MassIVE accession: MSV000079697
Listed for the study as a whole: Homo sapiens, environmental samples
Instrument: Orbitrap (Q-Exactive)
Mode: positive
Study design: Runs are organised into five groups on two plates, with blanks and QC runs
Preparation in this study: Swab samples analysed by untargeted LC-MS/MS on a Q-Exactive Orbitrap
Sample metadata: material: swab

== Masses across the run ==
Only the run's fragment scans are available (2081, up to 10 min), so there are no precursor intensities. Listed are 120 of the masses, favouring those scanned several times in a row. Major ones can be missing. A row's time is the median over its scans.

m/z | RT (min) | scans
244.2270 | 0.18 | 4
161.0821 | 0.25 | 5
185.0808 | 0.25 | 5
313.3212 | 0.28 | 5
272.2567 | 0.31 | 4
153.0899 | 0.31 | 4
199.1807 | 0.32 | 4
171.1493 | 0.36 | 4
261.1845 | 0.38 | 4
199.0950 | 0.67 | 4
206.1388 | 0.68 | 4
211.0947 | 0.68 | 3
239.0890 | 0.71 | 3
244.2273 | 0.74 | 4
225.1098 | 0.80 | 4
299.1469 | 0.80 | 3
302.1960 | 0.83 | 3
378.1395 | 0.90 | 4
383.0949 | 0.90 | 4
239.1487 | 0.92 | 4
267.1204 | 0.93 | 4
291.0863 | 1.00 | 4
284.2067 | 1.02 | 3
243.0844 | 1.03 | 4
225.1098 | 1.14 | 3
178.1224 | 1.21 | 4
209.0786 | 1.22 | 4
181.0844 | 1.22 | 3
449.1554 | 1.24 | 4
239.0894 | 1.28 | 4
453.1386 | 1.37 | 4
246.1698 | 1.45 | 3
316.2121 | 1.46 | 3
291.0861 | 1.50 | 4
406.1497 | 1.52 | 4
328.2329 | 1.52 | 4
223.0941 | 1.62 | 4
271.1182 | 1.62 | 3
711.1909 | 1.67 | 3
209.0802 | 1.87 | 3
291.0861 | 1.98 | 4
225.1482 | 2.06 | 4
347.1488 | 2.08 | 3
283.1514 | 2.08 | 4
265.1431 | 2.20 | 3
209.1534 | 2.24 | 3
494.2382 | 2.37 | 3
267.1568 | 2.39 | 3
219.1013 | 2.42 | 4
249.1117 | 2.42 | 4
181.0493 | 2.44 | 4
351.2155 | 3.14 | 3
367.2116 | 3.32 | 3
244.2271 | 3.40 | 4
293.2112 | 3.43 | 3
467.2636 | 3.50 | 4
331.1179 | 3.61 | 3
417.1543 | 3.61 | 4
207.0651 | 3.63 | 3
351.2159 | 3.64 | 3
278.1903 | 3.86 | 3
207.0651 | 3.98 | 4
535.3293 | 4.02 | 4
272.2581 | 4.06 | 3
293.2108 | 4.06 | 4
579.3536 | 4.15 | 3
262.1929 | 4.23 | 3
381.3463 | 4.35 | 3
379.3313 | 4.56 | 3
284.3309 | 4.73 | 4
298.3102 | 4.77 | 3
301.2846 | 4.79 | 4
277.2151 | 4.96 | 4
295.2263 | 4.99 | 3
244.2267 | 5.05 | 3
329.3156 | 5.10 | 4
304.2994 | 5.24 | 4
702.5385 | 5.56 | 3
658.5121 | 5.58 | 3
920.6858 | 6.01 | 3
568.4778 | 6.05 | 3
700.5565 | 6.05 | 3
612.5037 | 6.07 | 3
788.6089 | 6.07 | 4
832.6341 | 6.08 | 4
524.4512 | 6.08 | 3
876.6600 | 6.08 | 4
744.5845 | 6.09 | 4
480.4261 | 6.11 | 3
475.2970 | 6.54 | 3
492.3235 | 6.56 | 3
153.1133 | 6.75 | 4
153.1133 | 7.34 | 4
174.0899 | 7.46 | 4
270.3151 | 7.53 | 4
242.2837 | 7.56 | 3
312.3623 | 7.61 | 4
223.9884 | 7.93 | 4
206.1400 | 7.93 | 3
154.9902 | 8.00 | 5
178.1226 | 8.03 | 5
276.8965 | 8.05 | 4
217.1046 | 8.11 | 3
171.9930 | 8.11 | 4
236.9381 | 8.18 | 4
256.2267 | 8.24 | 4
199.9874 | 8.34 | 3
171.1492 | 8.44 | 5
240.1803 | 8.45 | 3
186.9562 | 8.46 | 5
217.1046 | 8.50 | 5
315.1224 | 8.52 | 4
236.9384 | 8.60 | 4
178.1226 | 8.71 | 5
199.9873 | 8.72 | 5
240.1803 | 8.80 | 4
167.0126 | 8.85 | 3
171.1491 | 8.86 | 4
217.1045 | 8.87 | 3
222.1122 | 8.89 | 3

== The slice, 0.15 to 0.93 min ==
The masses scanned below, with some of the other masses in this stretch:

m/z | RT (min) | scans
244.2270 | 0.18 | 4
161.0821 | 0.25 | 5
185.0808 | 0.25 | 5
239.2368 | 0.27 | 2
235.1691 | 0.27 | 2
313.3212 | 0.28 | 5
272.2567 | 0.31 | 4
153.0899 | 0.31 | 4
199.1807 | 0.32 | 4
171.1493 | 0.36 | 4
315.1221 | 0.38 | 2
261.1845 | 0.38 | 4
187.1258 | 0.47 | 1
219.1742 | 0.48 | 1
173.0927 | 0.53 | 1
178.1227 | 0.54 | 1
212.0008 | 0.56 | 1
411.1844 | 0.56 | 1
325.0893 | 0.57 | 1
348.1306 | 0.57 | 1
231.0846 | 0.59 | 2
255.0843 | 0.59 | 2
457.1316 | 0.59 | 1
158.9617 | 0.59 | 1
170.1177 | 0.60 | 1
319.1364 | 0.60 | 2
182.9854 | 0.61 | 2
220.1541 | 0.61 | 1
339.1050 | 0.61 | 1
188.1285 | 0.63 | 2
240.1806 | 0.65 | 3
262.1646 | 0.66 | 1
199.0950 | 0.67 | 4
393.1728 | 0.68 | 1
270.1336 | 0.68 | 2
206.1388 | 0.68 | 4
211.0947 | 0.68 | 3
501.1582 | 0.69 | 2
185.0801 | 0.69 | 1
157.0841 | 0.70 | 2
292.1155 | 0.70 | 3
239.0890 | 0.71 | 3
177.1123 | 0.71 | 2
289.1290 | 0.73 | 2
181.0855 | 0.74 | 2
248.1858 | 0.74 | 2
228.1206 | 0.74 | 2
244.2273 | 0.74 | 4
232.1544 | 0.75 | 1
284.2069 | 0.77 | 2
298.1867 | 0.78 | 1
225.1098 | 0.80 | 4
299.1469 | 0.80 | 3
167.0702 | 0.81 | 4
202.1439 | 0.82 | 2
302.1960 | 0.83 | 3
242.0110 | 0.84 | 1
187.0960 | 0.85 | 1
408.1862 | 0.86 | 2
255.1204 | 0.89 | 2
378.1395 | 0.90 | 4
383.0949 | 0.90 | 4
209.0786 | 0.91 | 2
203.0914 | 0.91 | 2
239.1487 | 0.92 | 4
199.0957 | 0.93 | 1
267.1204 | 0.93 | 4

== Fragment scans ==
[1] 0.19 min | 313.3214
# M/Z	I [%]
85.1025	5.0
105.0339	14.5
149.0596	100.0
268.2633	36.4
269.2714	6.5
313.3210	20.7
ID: Tentative composition C19H41N2O+. Much of the strong signal is not assigned to this ion.

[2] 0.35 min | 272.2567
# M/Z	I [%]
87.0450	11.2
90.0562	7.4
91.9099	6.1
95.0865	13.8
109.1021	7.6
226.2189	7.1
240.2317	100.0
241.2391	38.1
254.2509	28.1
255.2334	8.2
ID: Precursor loses CH4O to 240.2317.

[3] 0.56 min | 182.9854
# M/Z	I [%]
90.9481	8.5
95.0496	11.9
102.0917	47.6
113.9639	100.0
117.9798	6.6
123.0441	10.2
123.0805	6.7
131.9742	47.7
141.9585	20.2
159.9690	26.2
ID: Reads as iron adduct ion (FeC5H7N2O2+). Confidence 0.70.

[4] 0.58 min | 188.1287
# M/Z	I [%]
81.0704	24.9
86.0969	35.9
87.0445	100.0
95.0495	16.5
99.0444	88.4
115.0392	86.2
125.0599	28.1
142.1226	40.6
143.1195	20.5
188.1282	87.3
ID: Ion C9H18NO3+, likely [M+H]+ of C9H17NO3; structure open. Confidence 0.81.
Peak assignments:
81.0704: C6H9+
86.0969: C5H12N+
87.0445: C4H7O2+
95.0495: C6H7O+
99.0444: C5H7O2+
115.0392: C5H7O3+
125.0599: C7H9O2+
142.1226: C8H16NO+
188.1282: precursor

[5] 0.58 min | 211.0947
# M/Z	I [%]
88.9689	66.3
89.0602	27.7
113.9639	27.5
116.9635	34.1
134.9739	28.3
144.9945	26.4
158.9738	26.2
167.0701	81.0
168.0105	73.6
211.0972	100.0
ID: Small ions: 89.0602 C4H9O2+. Possible markers: 89.0602 (polyethylene glycol unit).

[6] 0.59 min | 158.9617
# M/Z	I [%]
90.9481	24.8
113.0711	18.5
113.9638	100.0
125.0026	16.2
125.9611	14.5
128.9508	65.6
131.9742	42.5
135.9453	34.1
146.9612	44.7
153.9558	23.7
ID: Likely salt cluster ion. Confidence 0.80.

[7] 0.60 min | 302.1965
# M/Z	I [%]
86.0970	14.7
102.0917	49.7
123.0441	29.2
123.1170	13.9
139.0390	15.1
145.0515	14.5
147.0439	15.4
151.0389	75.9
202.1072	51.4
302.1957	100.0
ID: Tentative composition C15H28NO5+. Confidence 0.56.
Peak assignments:
86.0970: C5H12N+
102.0917: C5H12NO+
123.0441: C7H7O2+
123.1170: C9H15+
139.0390: C7H7O3+
145.0515: C9H7NO+•
147.0439: C9H7O2+
151.0389: C8H7O3+
202.1072: C9H16NO4+
302.1957: precursor
Structure candidates for C15H27NO5 [M+H]+, most likely first:
0.22 CC1(C)CC(O)CC(C)(C)N1CCOC(=O)CCC(=O)O
0.08 CC1(C)CC(O)CC(C)(C)N1CCOC(=O)CCOC=O
0.70 something else

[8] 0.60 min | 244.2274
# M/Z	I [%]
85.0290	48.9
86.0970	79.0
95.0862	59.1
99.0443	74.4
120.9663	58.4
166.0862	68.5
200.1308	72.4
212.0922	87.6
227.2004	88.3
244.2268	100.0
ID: Tentative composition C14H30NO2+.

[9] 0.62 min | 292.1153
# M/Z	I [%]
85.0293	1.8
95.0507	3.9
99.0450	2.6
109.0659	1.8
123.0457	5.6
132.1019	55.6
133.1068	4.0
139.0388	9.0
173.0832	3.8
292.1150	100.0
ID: Tentative composition C13H19NNaO5+. Confidence 0.51.
Peak assignments:
99.0450: C5H7O2+
132.1019: C6H14NO2+
139.0388: C7H7O3+
292.1150: precursor

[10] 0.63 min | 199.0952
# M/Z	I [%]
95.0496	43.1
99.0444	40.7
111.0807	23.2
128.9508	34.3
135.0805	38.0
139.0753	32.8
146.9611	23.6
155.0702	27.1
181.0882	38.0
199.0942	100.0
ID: Precursor loses C2H4O2 to 139.0753, CH2O2 + H2O to 135.0805. Small ions: 155.0702 C8H11O3+, 135.0805 C9H11O+, 111.0807 C7H11O+, 99.0444 C5H7O2+, 95.0496 C6H7O+.

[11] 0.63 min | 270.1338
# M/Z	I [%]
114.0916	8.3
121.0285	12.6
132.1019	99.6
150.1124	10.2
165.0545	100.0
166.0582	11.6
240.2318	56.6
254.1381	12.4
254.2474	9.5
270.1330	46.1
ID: Small ions: 150.1124 C6H16NO3+, 132.1019 C6H14NO2+, 114.0916 C6H12NO+.

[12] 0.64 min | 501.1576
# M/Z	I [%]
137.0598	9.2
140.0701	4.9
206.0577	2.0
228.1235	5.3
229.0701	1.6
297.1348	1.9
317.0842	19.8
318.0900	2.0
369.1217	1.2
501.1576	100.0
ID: Ion C20H30NaO13+, likely [M+Na]+ of C20H30O13; structure open. Confidence 0.81.
Peak assignments:
137.0598: C8H9O2+
229.0701: C10H13O6+
317.0842: C11H18NaO9+
501.1576: precursor

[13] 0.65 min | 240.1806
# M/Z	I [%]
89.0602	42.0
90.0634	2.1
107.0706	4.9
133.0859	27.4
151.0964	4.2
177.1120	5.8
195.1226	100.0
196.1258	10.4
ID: [M+NH4]+ of C10H22O5, probably 3,6,9,12-Tetraoxatetradecan-1-ol, CCOCCOCCOCCOCCO. Confidence 0.73. Likely class: Organooxygen compounds.
Peak assignments:
89.0602: C4H9O2+
107.0706: C4H11O3+ (piece *OCCOCCO)
151.0964: C6H15O4+ (piece *OCCOCCOCCO)
177.1120: C8H17O4+
195.1226: C8H19O5+
Structure candidates for C10H22O5 [M+NH4]+, most likely first:
0.73 3,6,9,12-Tetraoxatetradecan-1-ol, CCOCCOCCOCCOCCO
0.27 something else

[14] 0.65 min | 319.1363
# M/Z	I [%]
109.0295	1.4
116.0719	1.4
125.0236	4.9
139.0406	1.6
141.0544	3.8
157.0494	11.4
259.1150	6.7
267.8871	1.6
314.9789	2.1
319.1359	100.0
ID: Ion C12H24NaO8+, likely [M+Na]+ of C12H24O8; structure open. Another ion of the same compound would help confirm this. Confidence 0.80.
Peak assignments:
125.0236: C6H5O3+
141.0544: C7H9O3+
157.0494: C7H9O4+
259.1150: C10H20NaO6+
319.1359: precursor

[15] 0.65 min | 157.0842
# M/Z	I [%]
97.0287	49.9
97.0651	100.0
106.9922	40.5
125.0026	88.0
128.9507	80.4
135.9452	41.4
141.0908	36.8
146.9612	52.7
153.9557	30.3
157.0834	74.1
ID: Small ions: 141.0908 C8H13O2+, 97.0287 C5H5O2+.

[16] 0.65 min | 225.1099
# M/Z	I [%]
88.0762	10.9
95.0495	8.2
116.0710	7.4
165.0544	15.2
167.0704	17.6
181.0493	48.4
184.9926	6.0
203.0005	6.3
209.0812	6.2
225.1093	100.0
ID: Tentative composition C10H18NaO4+.

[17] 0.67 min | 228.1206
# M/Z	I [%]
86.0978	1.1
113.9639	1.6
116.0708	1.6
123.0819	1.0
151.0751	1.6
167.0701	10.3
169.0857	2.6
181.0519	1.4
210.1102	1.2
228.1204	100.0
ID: Tentative composition C9H19NNaO4+. Another ion of the same compound would help confirm this.

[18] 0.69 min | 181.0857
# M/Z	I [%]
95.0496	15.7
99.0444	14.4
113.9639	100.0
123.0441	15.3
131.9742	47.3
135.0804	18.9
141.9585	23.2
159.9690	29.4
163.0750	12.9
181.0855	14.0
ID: Tentative composition C10H13O3+. Much of the strong signal is not assigned to this ion.

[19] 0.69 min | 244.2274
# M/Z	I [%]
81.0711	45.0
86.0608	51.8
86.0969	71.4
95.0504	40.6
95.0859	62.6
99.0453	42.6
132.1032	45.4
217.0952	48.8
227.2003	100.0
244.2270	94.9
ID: Tentative composition C14H30NO2+.

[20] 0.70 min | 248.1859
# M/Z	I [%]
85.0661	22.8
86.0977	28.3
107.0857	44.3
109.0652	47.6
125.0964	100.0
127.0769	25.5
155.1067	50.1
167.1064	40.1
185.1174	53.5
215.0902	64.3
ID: Tentative composition C12H26NO4+. A better scan would help confirm this. Confidence 0.80.
Peak assignments:
107.0857: C8H11+
109.0652: C7H9O+
125.0964: C8H13O+
155.1067: C9H15O2+
167.1064: C10H15O2+
185.1174: C10H17O3+
Structure candidates for C12H22O4 [M+NH4]+, most likely first:
0.13 9-O-ethyl 1-O-methyl nonanedioate, CCOC(=O)CCCCCCCC(=O)OC
0.07 10-ethoxy-10-oxodecanoic acid, CCOC(=O)CCCCCCCCC(=O)O
0.80 something else

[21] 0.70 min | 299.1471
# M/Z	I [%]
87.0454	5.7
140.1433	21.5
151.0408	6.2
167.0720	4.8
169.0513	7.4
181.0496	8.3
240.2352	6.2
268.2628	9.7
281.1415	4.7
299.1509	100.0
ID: Small ions: 140.1433 C9H18N+.

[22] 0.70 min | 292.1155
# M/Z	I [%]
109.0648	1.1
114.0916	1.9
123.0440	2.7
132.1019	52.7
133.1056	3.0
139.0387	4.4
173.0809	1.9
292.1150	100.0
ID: Tentative composition C13H19NNaO5+. Confidence 0.51.
Peak assignments:
123.0440: C7H7O2+
132.1019: C6H14NO2+
139.0387: C7H7O3+
292.1150: precursor

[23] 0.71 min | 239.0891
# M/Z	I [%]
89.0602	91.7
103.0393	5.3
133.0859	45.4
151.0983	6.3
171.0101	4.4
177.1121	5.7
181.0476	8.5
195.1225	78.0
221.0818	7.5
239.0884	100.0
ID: Ion C10H16NaO5+, likely [M+Na]+ of C10H16O5; structure open. A better scan would help confirm this. Confidence 0.81.
Peak assignments:
89.0602: C4H9O2+
103.0393: C4H7O3+
133.0859: C6H13O3+
181.0476: C7H10NaO4+
239.0884: precursor

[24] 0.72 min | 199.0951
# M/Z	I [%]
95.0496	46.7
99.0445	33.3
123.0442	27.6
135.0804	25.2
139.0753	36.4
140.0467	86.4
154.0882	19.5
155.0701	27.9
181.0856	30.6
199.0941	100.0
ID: Precursor loses H2O to 181.0856, C2H4O2 to 139.0753, CH2O2 + H2O to 135.0804. Small ions: 155.0701 C8H11O3+, 135.0804 C9H11O+, 123.0442 C7H7O2+, 99.0445 C5H7O2+, 95.0496 C6H7O+.

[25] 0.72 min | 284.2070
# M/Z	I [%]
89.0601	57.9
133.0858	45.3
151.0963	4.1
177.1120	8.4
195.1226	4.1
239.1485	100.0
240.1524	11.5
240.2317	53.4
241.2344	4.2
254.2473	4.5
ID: Tentatively 3,6,9,12,15-Pentaoxaheptadecan-1-ol, CCOCCOCCOCCOCCOCCO (C12H26O6, [M+NH4]+). Confidence 0.52. Likely class: Organooxygen compounds.
Peak assignments:
89.0601: C4H9O2+
133.0858: C6H13O3+
151.0963: C6H15O4+
195.1226: C8H19O5+
239.1485: C10H23O6+
Structure candidates for C12H26O6 [M+NH4]+, most likely first:
0.52 3,6,9,12,15-Pentaoxaheptadecan-1-ol, CCOCCOCCOCCOCCOCCO
0.48 something else

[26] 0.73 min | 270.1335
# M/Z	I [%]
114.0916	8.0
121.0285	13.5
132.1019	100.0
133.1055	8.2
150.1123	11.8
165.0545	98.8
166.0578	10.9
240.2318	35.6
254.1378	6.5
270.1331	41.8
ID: Ion C13H20NO5+, likely [M+H]+ of C13H19NO5; structure open. Confidence 0.91. Likely class: Benzene and substituted derivatives.
Peak assignments:
114.0916: C6H12NO+
121.0285: C7H5O2+
132.1019: C6H14NO2+
150.1123: C6H16NO3+
165.0545: C9H9O3+
270.1331: precursor

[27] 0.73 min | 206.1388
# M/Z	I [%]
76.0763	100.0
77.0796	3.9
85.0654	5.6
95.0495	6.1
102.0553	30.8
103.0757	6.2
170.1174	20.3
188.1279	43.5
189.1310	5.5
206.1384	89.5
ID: [M+H]+ of C9H19NO4, probably Dexpanthenol, CC(C)(CO)C(O)C(=O)NCCCO. Confidence 0.83. Likely class: Fatty Acyls.
Peak assignments:
76.0763: C3H10NO+
85.0654: C5H9O+
95.0495: C6H7O+
102.0553: C4H8NO2+ (piece *C(=O)NCCCO)
103.0757: C5H11O2+ (piece *C(O)C(C)(C)CO)
170.1174: C9H16NO2+
188.1279: C9H18NO3+
206.1384: precursor
Structure candidates for C9H19NO4 [M+H]+, most likely first:
0.83 Dexpanthenol, CC(C)(CO)C(O)C(=O)NCCCO
0.17 something else

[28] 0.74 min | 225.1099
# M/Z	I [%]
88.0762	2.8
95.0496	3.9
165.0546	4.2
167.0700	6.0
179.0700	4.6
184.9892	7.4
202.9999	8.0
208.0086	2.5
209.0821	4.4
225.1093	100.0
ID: Tentative composition C10H18NaO4+. A better scan would help confirm this.

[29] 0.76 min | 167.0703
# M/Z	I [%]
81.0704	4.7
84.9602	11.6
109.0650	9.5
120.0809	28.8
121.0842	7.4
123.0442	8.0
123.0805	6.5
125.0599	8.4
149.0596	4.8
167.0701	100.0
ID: Precursor loses H2O to 149.0596, C2H2O to 125.0599, CO2 to 123.0805, C3H2O3 to 81.0704. Small ions: 125.0599 C7H9O2+, 123.0805 C8H11O+, 123.0442 C7H7O2+, 109.0650 C7H9O+, 81.0704 C6H9+.

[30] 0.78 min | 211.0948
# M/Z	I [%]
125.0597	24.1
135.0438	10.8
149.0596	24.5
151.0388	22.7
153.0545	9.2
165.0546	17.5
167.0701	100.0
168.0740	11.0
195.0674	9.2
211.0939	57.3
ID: Small ions: 153.0545 C8H9O3+, 151.0388 C8H7O3+, 125.0597 C7H9O2+.

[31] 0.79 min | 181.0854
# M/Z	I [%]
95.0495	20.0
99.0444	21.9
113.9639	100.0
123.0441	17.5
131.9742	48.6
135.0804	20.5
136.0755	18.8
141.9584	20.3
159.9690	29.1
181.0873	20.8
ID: Tentative composition C10H13O3+. Much of the strong signal is not assigned to this ion.

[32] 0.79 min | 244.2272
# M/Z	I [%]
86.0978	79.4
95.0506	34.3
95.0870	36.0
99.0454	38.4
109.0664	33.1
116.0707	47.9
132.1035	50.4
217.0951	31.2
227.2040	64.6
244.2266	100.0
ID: Tentative composition C14H30NO2+.

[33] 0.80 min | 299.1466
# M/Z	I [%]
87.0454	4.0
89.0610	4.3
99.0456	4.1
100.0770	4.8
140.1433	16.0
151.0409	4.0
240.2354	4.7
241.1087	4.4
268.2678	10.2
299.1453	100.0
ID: Tentative composition C13H24NaO6+. A better scan would help confirm this.

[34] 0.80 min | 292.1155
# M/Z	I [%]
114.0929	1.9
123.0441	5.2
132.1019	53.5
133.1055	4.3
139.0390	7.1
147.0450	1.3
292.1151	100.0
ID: Comes out with scan 26, and the two masses fit one molecule, C13H19NO5, as [M+H]+ there and [M+Na]+ here. The ion is then C13H19NNaO5+.
Peak assignments:
123.0441: C7H7O2+
132.1019: C6H14NO2+
139.0390: C7H7O3+
292.1151: precursor

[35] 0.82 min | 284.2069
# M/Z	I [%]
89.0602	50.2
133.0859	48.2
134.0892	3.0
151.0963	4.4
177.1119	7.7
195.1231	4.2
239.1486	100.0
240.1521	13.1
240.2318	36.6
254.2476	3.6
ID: Tentatively 3,6,9,12,15-Pentaoxaheptadecan-1-ol, CCOCCOCCOCCOCCOCCO (C12H26O6, [M+NH4]+). Confidence 0.53. Likely class: Organooxygen compounds.
Peak assignments:
89.0602: C4H9O2+
133.0859: C6H13O3+
151.0963: C6H15O4+
195.1231: C8H19O5+
239.1486: C10H23O6+
Structure candidates for C12H26O6 [M+NH4]+, most likely first:
0.53 3,6,9,12,15-Pentaoxaheptadecan-1-ol, CCOCCOCCOCCOCCOCCO
0.47 something else

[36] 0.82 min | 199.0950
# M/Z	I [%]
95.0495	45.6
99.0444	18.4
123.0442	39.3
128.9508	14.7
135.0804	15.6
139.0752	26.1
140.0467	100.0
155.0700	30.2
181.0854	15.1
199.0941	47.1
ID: Precursor loses H2O to 181.0854, C2H4O2 to 139.0752, CH2O2 + H2O to 135.0804. Small ions: 155.0700 C8H11O3+, 135.0804 C9H11O+, 123.0442 C7H7O2+, 99.0444 C5H7O2+, 95.0495 C6H7O+.

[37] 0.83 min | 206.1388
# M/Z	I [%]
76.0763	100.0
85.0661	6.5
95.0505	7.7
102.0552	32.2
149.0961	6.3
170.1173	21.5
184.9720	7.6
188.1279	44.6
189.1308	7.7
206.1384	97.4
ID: Likely Dexpanthenol, CC(C)(CO)C(O)C(=O)NCCCO or a close isomer (C9H19NO4, [M+H]+). Confidence 0.77.
Peak assignments:
76.0763: C3H10NO+
102.0552: C4H8NO2+
170.1173: C9H16NO2+
188.1279: C9H18NO3+
206.1384: precursor
Structure candidates for C9H19NO4 [M+H]+, most likely first:
0.48 Dexpanthenol, CC(C)(CO)C(O)C(=O)NCCCO
0.04 CC(O)CNC(=O)C(O)C(C)(C)CO (in silico)
0.48 something else

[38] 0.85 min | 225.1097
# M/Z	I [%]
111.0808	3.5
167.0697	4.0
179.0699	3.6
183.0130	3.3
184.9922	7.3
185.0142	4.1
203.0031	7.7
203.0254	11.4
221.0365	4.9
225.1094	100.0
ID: Tentative composition C10H18NaO4+.

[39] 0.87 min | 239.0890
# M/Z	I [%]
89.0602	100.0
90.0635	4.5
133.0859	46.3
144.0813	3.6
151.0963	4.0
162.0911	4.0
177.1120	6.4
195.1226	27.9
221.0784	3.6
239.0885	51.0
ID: Ion C10H16NaO5+, likely [M+Na]+ of C10H16O5; structure open. A better scan would help confirm this. Confidence 0.77.
Peak assignments:
89.0602: C4H9O2+
133.0859: C6H13O3+
151.0963: C6H15O4+
239.0885: precursor

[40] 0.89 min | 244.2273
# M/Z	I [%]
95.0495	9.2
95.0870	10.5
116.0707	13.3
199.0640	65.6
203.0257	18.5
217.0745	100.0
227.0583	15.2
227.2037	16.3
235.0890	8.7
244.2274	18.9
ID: Tentative composition C14H30NO2+. A better scan would help confirm this. Much of the strong signal is not assigned to this ion.

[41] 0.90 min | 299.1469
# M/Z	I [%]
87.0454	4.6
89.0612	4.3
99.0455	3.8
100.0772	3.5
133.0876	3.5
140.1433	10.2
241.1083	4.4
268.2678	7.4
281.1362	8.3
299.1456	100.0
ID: Precursor loses H2O to 281.1362. Small ions: 140.1433 C9H18N+.

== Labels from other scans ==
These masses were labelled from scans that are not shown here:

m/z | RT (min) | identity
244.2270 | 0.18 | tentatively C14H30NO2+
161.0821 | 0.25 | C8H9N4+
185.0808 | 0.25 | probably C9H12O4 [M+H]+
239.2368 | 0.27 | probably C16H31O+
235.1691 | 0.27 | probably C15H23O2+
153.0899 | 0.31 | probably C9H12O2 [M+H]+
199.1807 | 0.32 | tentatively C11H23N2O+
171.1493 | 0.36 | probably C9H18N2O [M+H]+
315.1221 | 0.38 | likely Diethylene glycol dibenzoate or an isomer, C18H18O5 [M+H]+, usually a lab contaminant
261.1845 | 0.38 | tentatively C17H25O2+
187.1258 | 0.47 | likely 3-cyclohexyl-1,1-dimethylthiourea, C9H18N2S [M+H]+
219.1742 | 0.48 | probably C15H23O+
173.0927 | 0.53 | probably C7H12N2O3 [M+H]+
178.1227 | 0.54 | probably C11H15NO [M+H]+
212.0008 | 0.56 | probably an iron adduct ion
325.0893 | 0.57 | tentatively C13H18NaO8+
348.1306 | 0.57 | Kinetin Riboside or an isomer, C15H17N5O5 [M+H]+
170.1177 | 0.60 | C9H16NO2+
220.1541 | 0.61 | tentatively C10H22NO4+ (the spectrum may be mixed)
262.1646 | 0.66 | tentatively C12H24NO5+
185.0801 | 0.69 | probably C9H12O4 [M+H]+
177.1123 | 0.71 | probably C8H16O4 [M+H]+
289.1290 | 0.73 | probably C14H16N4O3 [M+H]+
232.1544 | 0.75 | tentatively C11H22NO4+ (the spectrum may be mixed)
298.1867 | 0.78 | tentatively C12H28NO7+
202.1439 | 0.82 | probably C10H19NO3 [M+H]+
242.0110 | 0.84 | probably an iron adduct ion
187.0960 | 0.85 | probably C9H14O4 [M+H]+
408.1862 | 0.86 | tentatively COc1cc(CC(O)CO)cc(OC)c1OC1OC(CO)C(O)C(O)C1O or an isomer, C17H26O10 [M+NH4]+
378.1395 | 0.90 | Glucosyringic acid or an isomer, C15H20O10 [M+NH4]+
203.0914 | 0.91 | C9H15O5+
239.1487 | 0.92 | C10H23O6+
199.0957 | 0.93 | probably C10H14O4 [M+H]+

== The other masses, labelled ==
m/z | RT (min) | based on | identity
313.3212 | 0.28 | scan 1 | tentatively C19H41N2O+ (the spectrum may be mixed)
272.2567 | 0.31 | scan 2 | unknown
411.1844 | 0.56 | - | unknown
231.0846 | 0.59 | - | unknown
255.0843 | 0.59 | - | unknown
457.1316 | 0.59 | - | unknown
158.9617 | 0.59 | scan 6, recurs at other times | probably a salt cluster ion (perhaps background, or a peak's tail)
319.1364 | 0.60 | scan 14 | probably C12H24O8 [M+Na]+
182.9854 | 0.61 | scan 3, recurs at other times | probably an iron adduct ion (perhaps background, or a peak's tail)
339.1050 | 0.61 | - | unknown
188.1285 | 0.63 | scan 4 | probably C9H17NO3 [M+H]+
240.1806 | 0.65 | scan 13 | likely 3,6,9,12-Tetraoxatetradecan-1-ol, C10H22O5 [M+NH4]+, usually a lab contaminant
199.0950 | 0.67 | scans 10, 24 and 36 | unknown
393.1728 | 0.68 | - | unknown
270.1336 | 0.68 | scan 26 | probably C13H19NO5 [M+H]+
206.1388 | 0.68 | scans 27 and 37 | likely Dexpanthenol, C9H19NO4 [M+H]+
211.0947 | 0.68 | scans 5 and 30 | unknown
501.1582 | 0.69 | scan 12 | probably C20H30O13 [M+Na]+
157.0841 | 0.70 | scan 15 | unknown
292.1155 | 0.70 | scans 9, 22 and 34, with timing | probably [M+Na]+ of the molecule that gives 270.1336 (C13H19NO5)
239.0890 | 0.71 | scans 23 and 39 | probably C10H16O5 [M+Na]+
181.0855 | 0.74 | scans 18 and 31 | tentatively C10H13O3+ (the spectrum may be mixed)
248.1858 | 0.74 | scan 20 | tentatively C12H26NO4+
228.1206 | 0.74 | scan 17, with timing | probably [M+Na]+ of the molecule that gives 206.1388 (likely Dexpanthenol)
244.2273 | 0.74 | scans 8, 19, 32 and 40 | tentatively C14H30NO2+
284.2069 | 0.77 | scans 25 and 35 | tentatively 3,6,9,12,15-Pentaoxaheptadecan-1-ol, C12H26O6 [M+NH4]+, usually a lab contaminant
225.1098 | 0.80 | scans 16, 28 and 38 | tentatively C10H18NaO4+
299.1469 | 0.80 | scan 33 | tentatively C13H24NaO6+
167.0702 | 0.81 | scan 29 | unknown
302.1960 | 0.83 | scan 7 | tentatively C15H28NO5+
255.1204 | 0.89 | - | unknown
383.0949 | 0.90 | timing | probably [M+Na]+ of the molecule that gives 378.1395 (Glucosyringic acid or an isomer)
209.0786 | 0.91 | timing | probably [M+Na]+ of the molecule that gives 187.0960 (C9H14O4)
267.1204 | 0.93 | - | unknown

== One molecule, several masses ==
- At 0.68 min, 2 masses probably come from one molecule, C13H19NO5: 270.1336 [M+H]+ and 292.1155 [M+Na]+.
- At 0.68 min, 2 masses probably come from one molecule, likely Dexpanthenol (C9H19NO4): 206.1388 [M+H]+ and 228.1206 [M+Na]+.
- At 0.85 min, 2 masses probably come from one molecule, C9H14O4: 187.0960 [M+H]+ and 209.0786 [M+Na]+.
- At 0.90 min, 2 masses probably come from one molecule, Glucosyringic acid or an isomer (C15H20O10): 378.1395 [M+NH4]+ and 383.0949 [M+Na]+.